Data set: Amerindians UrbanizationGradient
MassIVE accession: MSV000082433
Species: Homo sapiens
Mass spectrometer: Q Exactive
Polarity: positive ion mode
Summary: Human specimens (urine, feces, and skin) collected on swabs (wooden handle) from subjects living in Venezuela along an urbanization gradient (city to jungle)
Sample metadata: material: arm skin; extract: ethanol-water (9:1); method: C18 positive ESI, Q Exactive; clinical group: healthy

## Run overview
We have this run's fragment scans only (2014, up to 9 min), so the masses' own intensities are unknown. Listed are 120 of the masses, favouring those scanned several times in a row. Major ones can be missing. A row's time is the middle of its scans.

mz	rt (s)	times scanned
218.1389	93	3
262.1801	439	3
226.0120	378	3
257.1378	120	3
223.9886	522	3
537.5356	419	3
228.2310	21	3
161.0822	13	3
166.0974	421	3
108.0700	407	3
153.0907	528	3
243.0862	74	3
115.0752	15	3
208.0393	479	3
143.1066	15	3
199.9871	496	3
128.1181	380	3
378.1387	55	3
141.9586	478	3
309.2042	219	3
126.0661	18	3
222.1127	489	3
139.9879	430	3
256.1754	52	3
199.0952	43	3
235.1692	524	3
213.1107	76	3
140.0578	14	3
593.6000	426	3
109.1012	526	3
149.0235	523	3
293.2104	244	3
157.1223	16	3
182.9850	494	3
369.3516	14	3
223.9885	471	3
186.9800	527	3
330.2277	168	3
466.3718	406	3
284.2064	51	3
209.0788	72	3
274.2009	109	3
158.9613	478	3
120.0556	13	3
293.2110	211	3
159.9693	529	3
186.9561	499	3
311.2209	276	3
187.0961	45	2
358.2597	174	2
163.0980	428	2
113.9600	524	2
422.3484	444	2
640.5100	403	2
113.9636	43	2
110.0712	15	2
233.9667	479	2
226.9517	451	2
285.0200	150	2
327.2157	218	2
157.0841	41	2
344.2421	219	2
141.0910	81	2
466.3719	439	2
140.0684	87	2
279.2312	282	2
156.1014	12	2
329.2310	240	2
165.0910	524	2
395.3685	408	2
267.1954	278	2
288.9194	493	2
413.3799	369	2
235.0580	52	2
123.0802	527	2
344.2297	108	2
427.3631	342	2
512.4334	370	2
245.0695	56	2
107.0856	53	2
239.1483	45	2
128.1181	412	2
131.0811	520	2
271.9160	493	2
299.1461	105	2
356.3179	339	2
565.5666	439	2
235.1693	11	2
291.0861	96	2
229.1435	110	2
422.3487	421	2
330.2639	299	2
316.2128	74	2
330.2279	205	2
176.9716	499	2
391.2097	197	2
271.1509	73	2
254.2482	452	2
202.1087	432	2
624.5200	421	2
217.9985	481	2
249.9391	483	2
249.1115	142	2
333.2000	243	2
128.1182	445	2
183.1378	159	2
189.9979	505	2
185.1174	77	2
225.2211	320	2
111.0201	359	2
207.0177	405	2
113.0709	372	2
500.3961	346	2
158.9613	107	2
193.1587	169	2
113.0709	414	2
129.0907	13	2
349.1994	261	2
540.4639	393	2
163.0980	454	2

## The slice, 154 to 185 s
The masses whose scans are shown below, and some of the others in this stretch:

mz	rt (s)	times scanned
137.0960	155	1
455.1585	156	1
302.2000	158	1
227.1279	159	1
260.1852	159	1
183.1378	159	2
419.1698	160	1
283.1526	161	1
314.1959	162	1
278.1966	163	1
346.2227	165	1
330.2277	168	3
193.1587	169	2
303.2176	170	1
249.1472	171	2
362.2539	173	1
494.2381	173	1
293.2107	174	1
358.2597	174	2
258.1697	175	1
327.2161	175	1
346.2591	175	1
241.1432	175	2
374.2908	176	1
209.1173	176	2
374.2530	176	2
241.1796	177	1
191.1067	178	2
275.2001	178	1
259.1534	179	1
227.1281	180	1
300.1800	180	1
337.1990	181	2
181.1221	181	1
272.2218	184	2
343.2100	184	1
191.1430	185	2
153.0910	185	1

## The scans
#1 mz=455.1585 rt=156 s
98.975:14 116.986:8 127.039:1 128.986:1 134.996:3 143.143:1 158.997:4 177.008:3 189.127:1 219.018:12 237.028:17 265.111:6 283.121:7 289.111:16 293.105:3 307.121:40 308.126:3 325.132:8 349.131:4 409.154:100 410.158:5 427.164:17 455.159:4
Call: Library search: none. Tentative formulas, best first: C19H27N4O7S+ 0.11. Neutral losses: CO to 427.164, CH2O2 to 409.154.

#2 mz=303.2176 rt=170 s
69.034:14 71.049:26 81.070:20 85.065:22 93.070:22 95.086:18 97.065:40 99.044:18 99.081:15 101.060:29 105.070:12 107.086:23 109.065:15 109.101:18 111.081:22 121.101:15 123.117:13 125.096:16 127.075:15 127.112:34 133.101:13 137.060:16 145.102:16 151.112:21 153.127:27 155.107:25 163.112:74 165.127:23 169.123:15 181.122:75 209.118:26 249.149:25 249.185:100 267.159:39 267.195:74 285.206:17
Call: Likely formula C16H30O5 ([M+H]+, ion C16H31O5+). Confidence 0.95.
Peak assignments: m/z 69.034 C4H5O+ | m/z 71.049 C4H7O+ | m/z 81.070 C6H9+ | m/z 85.065 C5H9O+ | m/z 93.070 C7H9+ | m/z 95.086 C7H11+ | m/z 97.065 C6H9O+ | m/z 99.044 C5H7O2+ | m/z 99.081 C6H11O+ | m/z 101.060 C5H9O2+ | m/z 105.070 C8H9+ | m/z 107.086 C8H11+ | m/z 109.065 C7H9O+ | m/z 109.101 C8H13+ | m/z 111.081 C7H11O+ | m/z 123.117 C9H15+ | m/z 127.075 C7H11O2+ | m/z 127.112 C8H15O+ | m/z 137.060 C8H9O2+ | m/z 145.102 C11H13+ | m/z 151.112 C10H15O+ | m/z 153.127 C10H17O+ | m/z 155.107 C9H15O2+ | m/z 163.112 C11H15O+ | m/z 165.127 C11H17O+ | m/z 169.123 C10H17O2+ | m/z 249.185 C16H25O2+ (3 H2O lost) | m/z 267.195 C16H27O3+ (2 H2O lost) | m/z 285.206 C16H29O4+ (H2O lost)

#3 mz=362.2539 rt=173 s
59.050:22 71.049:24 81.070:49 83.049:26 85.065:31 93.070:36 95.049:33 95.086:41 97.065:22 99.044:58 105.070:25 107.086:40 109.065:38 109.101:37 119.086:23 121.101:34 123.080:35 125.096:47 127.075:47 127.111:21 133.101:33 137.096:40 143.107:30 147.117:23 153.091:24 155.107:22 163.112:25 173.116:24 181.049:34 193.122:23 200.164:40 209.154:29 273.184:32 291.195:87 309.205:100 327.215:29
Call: Composition C18H36NO6+; not identified further. Confidence 1.00.
Peak assignments: m/z 59.050 C3H7O+ | m/z 71.049 C4H7O+ | m/z 81.070 C6H9+ | m/z 83.049 C5H7O+ | m/z 85.065 C5H9O+ | m/z 93.070 C7H9+ | m/z 95.049 C6H7O+ | m/z 95.086 C7H11+ | m/z 97.065 C6H9O+ | m/z 99.044 C5H7O2+ | m/z 105.070 C8H9+ | m/z 107.086 C8H11+ | m/z 109.065 C7H9O+ | m/z 109.101 C8H13+ | m/z 119.086 C9H11+ | m/z 127.075 C7H11O2+ | m/z 127.111 C8H15O+ | m/z 137.096 C9H13O+ | m/z 143.107 C8H15O2+ | m/z 147.117 C11H15+ | m/z 153.091 C9H13O2+ | m/z 155.107 C9H15O2+ | m/z 163.112 C11H15O+ | m/z 181.049 C9H9O4+ | m/z 193.122 C12H17O2+ | m/z 200.164 C11H22NO2+ | m/z 273.184 C18H25O2+ | m/z 291.195 C18H27O3+ | m/z 309.205 C18H29O4+ (2 H2O + NH3 lost)

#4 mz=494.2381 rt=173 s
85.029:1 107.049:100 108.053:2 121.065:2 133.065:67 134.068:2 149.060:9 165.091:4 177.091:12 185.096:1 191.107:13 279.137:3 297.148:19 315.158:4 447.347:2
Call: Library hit: 1,7-bis(4-hydroxyphenyl)-5-[(2R,3R,4S,5S,6R)-3,4,5-trihydroxy-6-(hydroxymethyl)oxan-2-yl]oxyheptan-3-one; C25H32O9; [M+NH4]+; c1cc(CCC(=O)CC(CCc2ccc(O)cc2)OC2OC(CO)C(O)C(O)C2O)ccc1O. Isomers are not excluded.
Peak assignments: m/z 85.029 C4H5O2+ | m/z 107.049 C7H7O+ | m/z 121.065 C8H9O+ | m/z 133.065 C9H9O+ | m/z 149.060 C9H9O2+ | m/z 165.091 C10H13O2+ | m/z 177.091 C11H13O2+ | m/z 191.107 C12H15O2+ | m/z 297.148 C19H21O3+ | m/z 315.158 C19H23O4+

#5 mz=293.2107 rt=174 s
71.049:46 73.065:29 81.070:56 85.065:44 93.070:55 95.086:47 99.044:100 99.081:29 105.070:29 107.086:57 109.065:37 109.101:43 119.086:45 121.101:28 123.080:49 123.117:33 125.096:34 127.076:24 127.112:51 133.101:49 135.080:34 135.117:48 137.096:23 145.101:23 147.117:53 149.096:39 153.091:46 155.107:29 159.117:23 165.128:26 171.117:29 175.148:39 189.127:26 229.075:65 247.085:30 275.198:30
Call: Composition C18H29O3+; not identified further. Confidence 0.99.
Peak assignments: m/z 71.049 C4H7O+ | m/z 73.065 C4H9O+ | m/z 81.070 C6H9+ | m/z 85.065 C5H9O+ | m/z 93.070 C7H9+ | m/z 95.086 C7H11+ | m/z 99.044 C5H7O2+ | m/z 99.081 C6H11O+ | m/z 105.070 C8H9+ | m/z 107.086 C8H11+ | m/z 109.065 C7H9O+ | m/z 109.101 C8H13+ | m/z 119.086 C9H11+ | m/z 123.117 C9H15+ | m/z 127.076 C7H11O2+ | m/z 127.112 C8H15O+ | m/z 135.080 C9H11O+ | m/z 135.117 C10H15+ | m/z 137.096 C9H13O+ | m/z 145.101 C11H13+ | m/z 147.117 C11H15+ | m/z 149.096 C10H13O+ | m/z 153.091 C9H13O2+ | m/z 155.107 C9H15O2+ | m/z 159.117 C12H15+ | m/z 165.128 C11H17O+ | m/z 175.148 C13H19+ | m/z 189.127 C13H17O+

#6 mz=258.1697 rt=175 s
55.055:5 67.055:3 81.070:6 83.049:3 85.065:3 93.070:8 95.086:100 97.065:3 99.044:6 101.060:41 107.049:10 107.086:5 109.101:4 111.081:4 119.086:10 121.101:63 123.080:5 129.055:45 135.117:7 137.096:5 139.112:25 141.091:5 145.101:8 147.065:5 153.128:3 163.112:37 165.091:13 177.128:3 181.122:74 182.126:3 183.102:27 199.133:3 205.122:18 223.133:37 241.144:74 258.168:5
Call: Composition C13H24NO4+; not identified further. Confidence 1.00.
Peak assignments: m/z 55.055 C4H7+ | m/z 81.070 C6H9+ | m/z 93.070 C7H9+ | m/z 95.086 C7H11+ | m/z 99.044 C5H7O2+ | m/z 101.060 C5H9O2+ | m/z 107.049 C7H7O+ | m/z 107.086 C8H11+ | m/z 109.101 C8H13+ | m/z 119.086 C9H11+ | m/z 129.055 C6H9O3+ | m/z 135.117 C10H15+ | m/z 137.096 C9H13O+ | m/z 139.112 C9H15O+ | m/z 141.091 C8H13O2+ | m/z 145.101 C11H13+ | m/z 147.065 C6H11O4+ | m/z 163.112 C11H15O+ | m/z 165.091 C10H13O2+ | m/z 181.122 C11H17O2+ (C2H7NO2 lost) | m/z 183.102 C10H15O3+ (C3H9NO lost) | m/z 205.122 C13H17O2+ (2 H2O + NH3 lost) | m/z 223.133 C13H19O3+ (H2O + NH3 lost) | m/z 241.144 C13H21O4+ (NH3 lost) | m/z 258.168 C13H24NO4+ (precursor)

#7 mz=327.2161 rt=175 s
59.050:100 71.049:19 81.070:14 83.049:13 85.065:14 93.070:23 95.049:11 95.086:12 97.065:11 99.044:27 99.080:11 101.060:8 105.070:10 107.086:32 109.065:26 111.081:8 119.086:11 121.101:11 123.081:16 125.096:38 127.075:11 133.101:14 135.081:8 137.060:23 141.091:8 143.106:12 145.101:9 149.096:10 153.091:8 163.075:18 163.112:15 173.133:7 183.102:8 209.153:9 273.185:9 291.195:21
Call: Composition C18H31O5+; not identified further. Confidence 0.96.
Peak assignments: m/z 59.050 C3H7O+ | m/z 71.049 C4H7O+ | m/z 81.070 C6H9+ | m/z 83.049 C5H7O+ | m/z 85.065 C5H9O+ | m/z 93.070 C7H9+ | m/z 95.049 C6H7O+ | m/z 95.086 C7H11+ | m/z 97.065 C6H9O+ | m/z 99.044 C5H7O2+ | m/z 99.080 C6H11O+ | m/z 101.060 C5H9O2+ | m/z 105.070 C8H9+ | m/z 107.086 C8H11+ | m/z 109.065 C7H9O+ | m/z 111.081 C7H11O+ | m/z 119.086 C9H11+ | m/z 127.075 C7H11O2+ | m/z 135.081 C9H11O+ | m/z 137.060 C8H9O2+ | m/z 141.091 C8H13O2+ | m/z 143.106 C8H15O2+ | m/z 145.101 C11H13+ | m/z 149.096 C10H13O+ | m/z 153.091 C9H13O2+ | m/z 163.075 C10H11O2+ | m/z 163.112 C11H15O+ | m/z 173.133 C13H17+ | m/z 183.102 C10H15O3+ | m/z 209.153 C13H21O2+ | m/z 273.185 C18H25O2+ (3 H2O lost) | m/z 291.195 C18H27O3+ (2 H2O lost)

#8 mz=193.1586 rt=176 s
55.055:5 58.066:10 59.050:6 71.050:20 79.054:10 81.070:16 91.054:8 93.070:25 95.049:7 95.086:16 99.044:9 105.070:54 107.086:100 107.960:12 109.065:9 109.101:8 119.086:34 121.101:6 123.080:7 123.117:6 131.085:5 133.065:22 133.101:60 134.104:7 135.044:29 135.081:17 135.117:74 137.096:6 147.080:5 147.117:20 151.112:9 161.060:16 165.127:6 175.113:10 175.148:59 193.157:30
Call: Composition C13H21O+; not identified further. Confidence 1.00.
Peak assignments: m/z 55.055 C4H7+ | m/z 59.050 C3H7O+ | m/z 71.050 C4H7O+ | m/z 79.054 C6H7+ | m/z 81.070 C6H9+ | m/z 91.054 C7H7+ | m/z 93.070 C7H9+ | m/z 95.049 C6H7O+ (C7H14 lost) | m/z 95.086 C7H11+ (C6H10O lost) | m/z 105.070 C8H9+ (C5H12O lost) | m/z 107.086 C8H11+ (C5H10O lost) | m/z 109.065 C7H9O+ (C6H12 lost) | m/z 109.101 C8H13+ (C5H8O lost) | m/z 119.086 C9H11+ (C4H10O lost) | m/z 123.117 C9H15+ (C4H6O lost) | m/z 131.085 C10H11+ | m/z 135.081 C9H11O+ (C4H10 lost) | m/z 135.117 C10H15+ (C3H6O lost) | m/z 137.096 C9H13O+ (C4H8 lost) | m/z 147.117 C11H15+ (C2H6O lost) | m/z 151.112 C10H15O+ (C3H6 lost) | m/z 165.127 C11H17O+ (C2H4 lost) | m/z 175.148 C13H19+ (H2O lost) | m/z 193.157 C13H21O+ (precursor)

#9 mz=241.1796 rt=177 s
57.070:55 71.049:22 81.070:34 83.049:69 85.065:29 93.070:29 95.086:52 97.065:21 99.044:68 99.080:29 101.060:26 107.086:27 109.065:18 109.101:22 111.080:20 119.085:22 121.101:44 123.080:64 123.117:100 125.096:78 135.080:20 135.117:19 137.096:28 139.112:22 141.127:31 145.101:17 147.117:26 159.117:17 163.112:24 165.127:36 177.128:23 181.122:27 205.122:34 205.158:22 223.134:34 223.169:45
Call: Likely formula C14H24O3 ([M+H]+, ion C14H25O3+). Confidence 0.76.
Peak assignments: m/z 57.070 C4H9+ | m/z 71.049 C4H7O+ | m/z 81.070 C6H9+ | m/z 83.049 C5H7O+ | m/z 85.065 C5H9O+ | m/z 93.070 C7H9+ | m/z 95.086 C7H11+ | m/z 97.065 C6H9O+ | m/z 99.044 C5H7O2+ | m/z 99.080 C6H11O+ | m/z 101.060 C5H9O2+ | m/z 107.086 C8H11+ | m/z 109.065 C7H9O+ | m/z 109.101 C8H13+ | m/z 111.080 C7H11O+ | m/z 119.085 C9H11+ | m/z 123.117 C9H15+ | m/z 135.117 C10H15+ | m/z 137.096 C9H13O+ | m/z 139.112 C9H15O+ | m/z 141.127 C9H17O+ | m/z 145.101 C11H13+ | m/z 147.117 C11H15+ | m/z 159.117 C12H15+ | m/z 163.112 C11H15O+ | m/z 165.127 C11H17O+ (C3H8O2 lost) | m/z 177.128 C12H17O+ | m/z 181.122 C11H17O2+ (C3H8O lost) | m/z 205.158 C14H21O+ (2 H2O lost) | m/z 223.169 C14H23O2+ (H2O lost)

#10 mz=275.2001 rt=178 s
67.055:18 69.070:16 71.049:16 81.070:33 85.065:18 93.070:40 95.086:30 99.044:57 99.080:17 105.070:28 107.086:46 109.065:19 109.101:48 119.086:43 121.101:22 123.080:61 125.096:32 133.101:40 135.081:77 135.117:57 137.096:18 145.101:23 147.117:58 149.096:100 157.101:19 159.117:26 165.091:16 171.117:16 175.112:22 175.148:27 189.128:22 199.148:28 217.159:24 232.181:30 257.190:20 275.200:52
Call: Composition C18H27O2+; not identified further. Confidence 1.00.
Peak assignments: m/z 67.055 C5H7+ | m/z 69.070 C5H9+ | m/z 71.049 C4H7O+ | m/z 81.070 C6H9+ | m/z 85.065 C5H9O+ | m/z 93.070 C7H9+ | m/z 95.086 C7H11+ | m/z 99.044 C5H7O2+ | m/z 99.080 C6H11O+ | m/z 105.070 C8H9+ | m/z 107.086 C8H11+ | m/z 109.065 C7H9O+ | m/z 109.101 C8H13+ | m/z 119.086 C9H11+ | m/z 135.081 C9H11O+ | m/z 135.117 C10H15+ | m/z 137.096 C9H13O+ | m/z 145.101 C11H13+ | m/z 147.117 C11H15+ | m/z 149.096 C10H13O+ | m/z 157.101 C12H13+ | m/z 159.117 C12H15+ | m/z 165.091 C10H13O2+ | m/z 171.117 C13H15+ | m/z 175.112 C12H15O+ | m/z 175.148 C13H19+ | m/z 189.128 C13H17O+ (C5H10O lost) | m/z 199.148 C15H19+ (C3H8O2 lost) | m/z 217.159 C15H21O+ (C3H6O lost) | m/z 232.181 C16H24O+• | m/z 257.190 C18H25O+ (H2O lost) | m/z 275.200 C18H27O2+ (precursor)

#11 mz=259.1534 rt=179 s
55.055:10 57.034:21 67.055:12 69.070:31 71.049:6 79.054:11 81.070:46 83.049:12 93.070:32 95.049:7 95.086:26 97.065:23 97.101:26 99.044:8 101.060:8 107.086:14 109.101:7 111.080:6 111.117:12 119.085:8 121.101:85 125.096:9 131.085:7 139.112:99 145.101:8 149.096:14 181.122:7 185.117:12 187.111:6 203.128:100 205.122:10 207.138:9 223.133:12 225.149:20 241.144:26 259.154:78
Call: Likely formula C13H22O5 ([M+H]+, ion C13H23O5+). Confidence 0.77.
Possible structures for C13H22O5 [M+H]+ (probability): 0.09 10-(oxiran-2-ylmethoxy)-10-oxodecanoic acid, O=C(O)CCCCCCCCC(=O)OCC1CO1 | 0.03 O=C1CCCCCCCCC(=O)OCC(O)CO1 (in silico) | 0.88 other
Peak assignments: m/z 55.055 C4H7+ | m/z 57.034 C3H5O+ | m/z 67.055 C5H7+ | m/z 69.070 C5H9+ | m/z 71.049 C4H7O+ | m/z 79.054 C6H7+ | m/z 81.070 C6H9+ | m/z 83.049 C5H7O+ | m/z 93.070 C7H9+ | m/z 95.049 C6H7O+ | m/z 95.086 C7H11+ | m/z 97.065 C6H9O+ | m/z 97.101 C7H13+ | m/z 99.044 C5H7O2+ | m/z 101.060 C5H9O2+ | m/z 107.086 C8H11+ | m/z 109.101 C8H13+ | m/z 111.080 C7H11O+ | m/z 111.117 C8H15+ | m/z 119.085 C9H11+ | m/z 131.085 C10H11+ | m/z 139.112 C9H15O+ | m/z 145.101 C11H13+ | m/z 149.096 C10H13O+ | m/z 181.122 C11H17O2+ (C2H6O3 lost) | m/z 185.117 C10H17O3+ (C3H6O2 lost) | m/z 187.111 C13H15O+ | m/z 203.128 C10H19O4+ (C3H4O lost) | m/z 205.122 C13H17O2+ (3 H2O lost) | m/z 223.133 C13H19O3+ (2 H2O lost) | m/z 241.144 C13H21O4+ (H2O lost) | m/z 259.154 C13H23O5+ (precursor)

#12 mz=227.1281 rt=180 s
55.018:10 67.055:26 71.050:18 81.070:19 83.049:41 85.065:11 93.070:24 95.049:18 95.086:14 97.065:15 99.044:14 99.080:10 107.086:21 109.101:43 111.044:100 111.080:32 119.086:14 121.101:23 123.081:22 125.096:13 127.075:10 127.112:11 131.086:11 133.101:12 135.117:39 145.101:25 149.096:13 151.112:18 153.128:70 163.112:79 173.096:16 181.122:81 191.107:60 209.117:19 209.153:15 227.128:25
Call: Composition C12H19O4+; not identified further. May be an in-source fragment. Confidence 1.00.
Peak assignments: m/z 55.018 C3H3O+ | m/z 67.055 C5H7+ | m/z 71.050 C4H7O+ | m/z 81.070 C6H9+ | m/z 83.049 C5H7O+ | m/z 85.065 C5H9O+ | m/z 93.070 C7H9+ | m/z 95.049 C6H7O+ | m/z 95.086 C7H11+ | m/z 97.065 C6H9O+ | m/z 99.044 C5H7O2+ | m/z 99.080 C6H11O+ | m/z 107.086 C8H11+ | m/z 109.101 C8H13+ | m/z 111.044 C6H7O2+ | m/z 111.080 C7H11O+ | m/z 119.086 C9H11+ | m/z 127.075 C7H11O2+ | m/z 127.112 C8H15O+ | m/z 131.086 C10H11+ | m/z 135.117 C10H15+ (C2H4O4 lost) | m/z 145.101 C11H13+ | m/z 149.096 C10H13O+ (C2H6O3 lost) | m/z 151.112 C10H15O+ (C2H4O3 lost) | m/z 153.128 C10H17O+ (C2H2O3 lost) | m/z 163.112 C11H15O+ (CH2O2 + H2O lost) | m/z 173.096 C12H13O+ (3 H2O lost) | m/z 181.122 C11H17O2+ (CH2O2 lost) | m/z 191.107 C12H15O2+ (2 H2O lost) | m/z 209.117 C12H17O3+ (H2O lost) | m/z 227.128 C12H19O4+ (precursor)

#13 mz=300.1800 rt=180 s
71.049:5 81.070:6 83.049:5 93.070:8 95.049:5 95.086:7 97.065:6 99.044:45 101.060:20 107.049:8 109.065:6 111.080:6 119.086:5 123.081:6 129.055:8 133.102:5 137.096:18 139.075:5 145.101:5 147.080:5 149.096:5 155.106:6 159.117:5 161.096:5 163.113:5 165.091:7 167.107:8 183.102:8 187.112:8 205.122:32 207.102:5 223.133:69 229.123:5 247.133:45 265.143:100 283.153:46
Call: Likely formula C15H22O5 ([M+NH4]+, ion C15H26NO5+). Confidence 0.96.
Peak assignments: m/z 71.049 C4H7O+ | m/z 81.070 C6H9+ | m/z 83.049 C5H7O+ | m/z 93.070 C7H9+ | m/z 95.049 C6H7O+ | m/z 95.086 C7H11+ | m/z 97.065 C6H9O+ | m/z 99.044 C5H7O2+ | m/z 101.060 C5H9O2+ | m/z 107.049 C7H7O+ | m/z 109.065 C7H9O+ | m/z 111.080 C7H11O+ | m/z 119.086 C9H11+ | m/z 129.055 C6H9O3+ | m/z 137.096 C9H13O+ | m/z 139.075 C8H11O2+ | m/z 145.101 C11H13+ | m/z 147.080 C10H11O+ | m/z 149.096 C10H13O+ | m/z 155.106 C9H15O2+ | m/z 159.117 C12H15+ | m/z 161.096 C11H13O+ | m/z 163.113 C11H15O+ | m/z 165.091 C10H13O2+ | m/z 167.107 C10H15O2+ | m/z 183.102 C10H15O3+ | m/z 187.112 C13H15O+ | m/z 205.122 C13H17O2+ | m/z 207.102 C12H15O3+ | m/z 223.133 C13H19O3+ (C2H7NO2 lost) | m/z 229.123 C15H17O2+ | m/z 247.133 C15H19O3+ (2 H2O + NH3 lost) | m/z 265.143 C15H21O4+ (H2O + NH3 lost) | m/z 283.153 C15H23O5+ (NH3 lost)

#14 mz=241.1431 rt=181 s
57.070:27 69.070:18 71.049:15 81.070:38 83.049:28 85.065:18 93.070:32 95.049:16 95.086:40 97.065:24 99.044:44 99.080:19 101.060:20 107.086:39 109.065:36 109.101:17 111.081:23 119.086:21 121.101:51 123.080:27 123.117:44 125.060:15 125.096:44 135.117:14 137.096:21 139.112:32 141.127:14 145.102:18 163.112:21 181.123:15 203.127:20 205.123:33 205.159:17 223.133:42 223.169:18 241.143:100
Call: Comes out with scan 11, and together they fit one molecule, C13H22O5, as [M+H]+ there and [M+H-H2O]+ here. The ion is then C13H21O4+.
Peak assignments: m/z 57.070 C4H9+ | m/z 69.070 C5H9+ | m/z 71.049 C4H7O+ | m/z 81.070 C6H9+ | m/z 83.049 C5H7O+ | m/z 85.065 C5H9O+ | m/z 93.070 C7H9+ | m/z 95.049 C6H7O+ | m/z 95.086 C7H11+ | m/z 97.065 C6H9O+ | m/z 99.044 C5H7O2+ | m/z 99.080 C6H11O+ | m/z 101.060 C5H9O2+ | m/z 107.086 C8H11+ | m/z 109.065 C7H9O+ | m/z 109.101 C8H13+ | m/z 111.081 C7H11O+ | m/z 119.086 C9H11+ | m/z 123.117 C9H15+ | m/z 125.060 C7H9O2+ | m/z 135.117 C10H15+ | m/z 137.096 C9H13O+ | m/z 139.112 C9H15O+ | m/z 141.127 C9H17O+ | m/z 145.102 C11H13+ | m/z 163.112 C11H15O+ (C2H6O3 lost) | m/z 181.123 C11H17O2+ (C2H4O2 lost) | m/z 203.127 C10H19O4+ (C3H2 lost) | m/z 205.123 C13H17O2+ (2 H2O lost) | m/z 223.133 C13H19O3+ (H2O lost) | m/z 241.143 C13H21O4+ (precursor)

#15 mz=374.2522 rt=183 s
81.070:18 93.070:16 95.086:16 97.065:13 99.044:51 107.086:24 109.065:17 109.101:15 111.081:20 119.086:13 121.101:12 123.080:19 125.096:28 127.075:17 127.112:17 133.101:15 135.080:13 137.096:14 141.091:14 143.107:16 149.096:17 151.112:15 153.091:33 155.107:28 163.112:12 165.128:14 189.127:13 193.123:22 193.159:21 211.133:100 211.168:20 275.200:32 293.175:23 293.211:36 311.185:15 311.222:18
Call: Likely formula C19H32O6 ([M+NH4]+, ion C19H36NO6+). Confidence 0.91.
Peak assignments: m/z 81.070 C6H9+ | m/z 93.070 C7H9+ | m/z 95.086 C7H11+ | m/z 97.065 C6H9O+ | m/z 99.044 C5H7O2+ | m/z 107.086 C8H11+ | m/z 109.065 C7H9O+ | m/z 109.101 C8H13+ | m/z 111.081 C7H11O+ | m/z 119.086 C9H11+ | m/z 127.075 C7H11O2+ | m/z 127.112 C8H15O+ | m/z 135.080 C9H11O+ | m/z 137.096 C9H13O+ | m/z 141.091 C8H13O2+ | m/z 143.107 C8H15O2+ | m/z 149.096 C10H13O+ | m/z 151.112 C10H15O+ | m/z 153.091 C9H13O2+ | m/z 155.107 C9H15O2+ | m/z 163.112 C11H15O+ | m/z 165.128 C11H17O+ | m/z 189.127 C13H17O+ | m/z 193.123 C12H17O2+ | m/z 193.159 C13H21O+ | m/z 211.133 C12H19O3+ | m/z 275.200 C18H27O2+ | m/z 293.175 C17H25O4+ | m/z 293.211 C18H29O3+ | m/z 311.185 C17H27O5+ | m/z 311.222 C18H31O4+ (CH5NO2 lost)

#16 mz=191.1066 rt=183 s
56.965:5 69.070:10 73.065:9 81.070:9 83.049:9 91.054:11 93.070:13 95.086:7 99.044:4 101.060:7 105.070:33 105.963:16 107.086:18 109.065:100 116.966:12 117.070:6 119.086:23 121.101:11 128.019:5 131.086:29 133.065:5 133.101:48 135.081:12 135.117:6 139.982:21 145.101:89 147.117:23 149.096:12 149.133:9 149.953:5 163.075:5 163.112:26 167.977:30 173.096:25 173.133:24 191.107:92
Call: Composition C12H15O2+; not identified further. Confidence 1.00.
Peak assignments: m/z 69.070 C5H9+ | m/z 73.065 C4H9O+ | m/z 81.070 C6H9+ | m/z 83.049 C5H7O+ | m/z 91.054 C7H7+ | m/z 93.070 C7H9+ (C5H6O2 lost) | m/z 95.086 C7H11+ (C5H4O2 lost) | m/z 99.044 C5H7O2+ (C7H8 lost) | m/z 101.060 C5H9O2+ (C7H6 lost) | m/z 105.070 C8H9+ (C4H6O2 lost) | m/z 107.086 C8H11+ (C4H4O2 lost) | m/z 109.065 C7H9O+ (C5H6O lost) | m/z 117.070 C9H9+ (C3H6O2 lost) | m/z 119.086 C9H11+ (C3H4O2 lost) | m/z 131.086 C10H11+ (C2H4O2 lost) | m/z 133.065 C9H9O+ (C3H6O lost) | m/z 135.081 C9H11O+ (C3H4O lost) | m/z 135.117 C10H15+ (C2O2 lost) | m/z 145.101 C11H13+ (CH2O2 lost) | m/z 147.117 C11H15+ (CO2 lost) | m/z 149.096 C10H13O+ (C2H2O lost) | m/z 163.075 C10H11O2+ (C2H4 lost) | m/z 163.112 C11H15O+ (CO lost) | m/z 173.096 C12H13O+ (H2O lost) | m/z 191.107 C12H15O2+ (precursor)

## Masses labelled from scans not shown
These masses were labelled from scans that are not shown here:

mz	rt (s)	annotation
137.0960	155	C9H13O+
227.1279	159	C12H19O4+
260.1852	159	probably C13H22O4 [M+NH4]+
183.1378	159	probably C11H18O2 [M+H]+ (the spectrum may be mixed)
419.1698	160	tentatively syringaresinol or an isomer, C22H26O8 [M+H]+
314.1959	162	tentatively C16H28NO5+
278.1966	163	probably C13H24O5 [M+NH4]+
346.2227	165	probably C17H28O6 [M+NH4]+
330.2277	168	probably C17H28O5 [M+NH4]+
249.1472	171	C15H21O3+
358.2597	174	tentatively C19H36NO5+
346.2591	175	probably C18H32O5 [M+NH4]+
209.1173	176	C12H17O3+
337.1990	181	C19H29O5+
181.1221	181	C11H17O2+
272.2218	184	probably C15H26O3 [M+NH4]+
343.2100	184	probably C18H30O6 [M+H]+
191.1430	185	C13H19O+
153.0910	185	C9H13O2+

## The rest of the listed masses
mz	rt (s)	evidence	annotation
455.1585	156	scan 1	not assigned
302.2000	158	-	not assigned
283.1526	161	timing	probably [M+Na]+ of the molecule that gives 278.1966 (C13H24O5)
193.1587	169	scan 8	C13H21O+
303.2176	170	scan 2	probably C16H30O5 [M+H]+
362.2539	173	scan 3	C18H36NO6+
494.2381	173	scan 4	putatively 1,7-bis(4-hydroxyphenyl)-5-[(2R,3R,4S,5S,6R)-3,4,5-trihydroxy-6-(hydroxymethyl)oxan-2-yl]oxyheptan-3-one or an isomer, C25H32O9 [M+NH4]+
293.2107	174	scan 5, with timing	probably [M+H-2H2O]+ of the molecule that gives 346.2591 (C18H32O5)
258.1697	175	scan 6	C13H24NO4+
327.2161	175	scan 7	C18H31O5+
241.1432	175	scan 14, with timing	probably [M+H-H2O]+ of the molecule that gives 259.1534 (C13H22O5)
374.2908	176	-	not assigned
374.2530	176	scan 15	probably C19H32O6 [M+NH4]+
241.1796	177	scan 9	probably C14H24O3 [M+H]+
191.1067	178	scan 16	C12H15O2+
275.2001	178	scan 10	C18H27O2+
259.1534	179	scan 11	probably C13H22O5 [M+H]+
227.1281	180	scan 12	C12H19O4+
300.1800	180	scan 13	probably C15H22O5 [M+NH4]+

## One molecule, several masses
- At 163 s, 2 masses probably come from one molecule, C13H24O5: 278.1966 [M+NH4]+ and 283.1526 [M+Na]+.
- At 175 s, 2 masses probably come from one molecule, C18H32O5: 346.2591 [M+NH4]+ and 293.2107 [M+H-2H2O]+.
- At 179 s, 2 masses probably come from one molecule, C13H22O5: 259.1534 [M+H]+ and 241.1432 [M+H-H2O]+.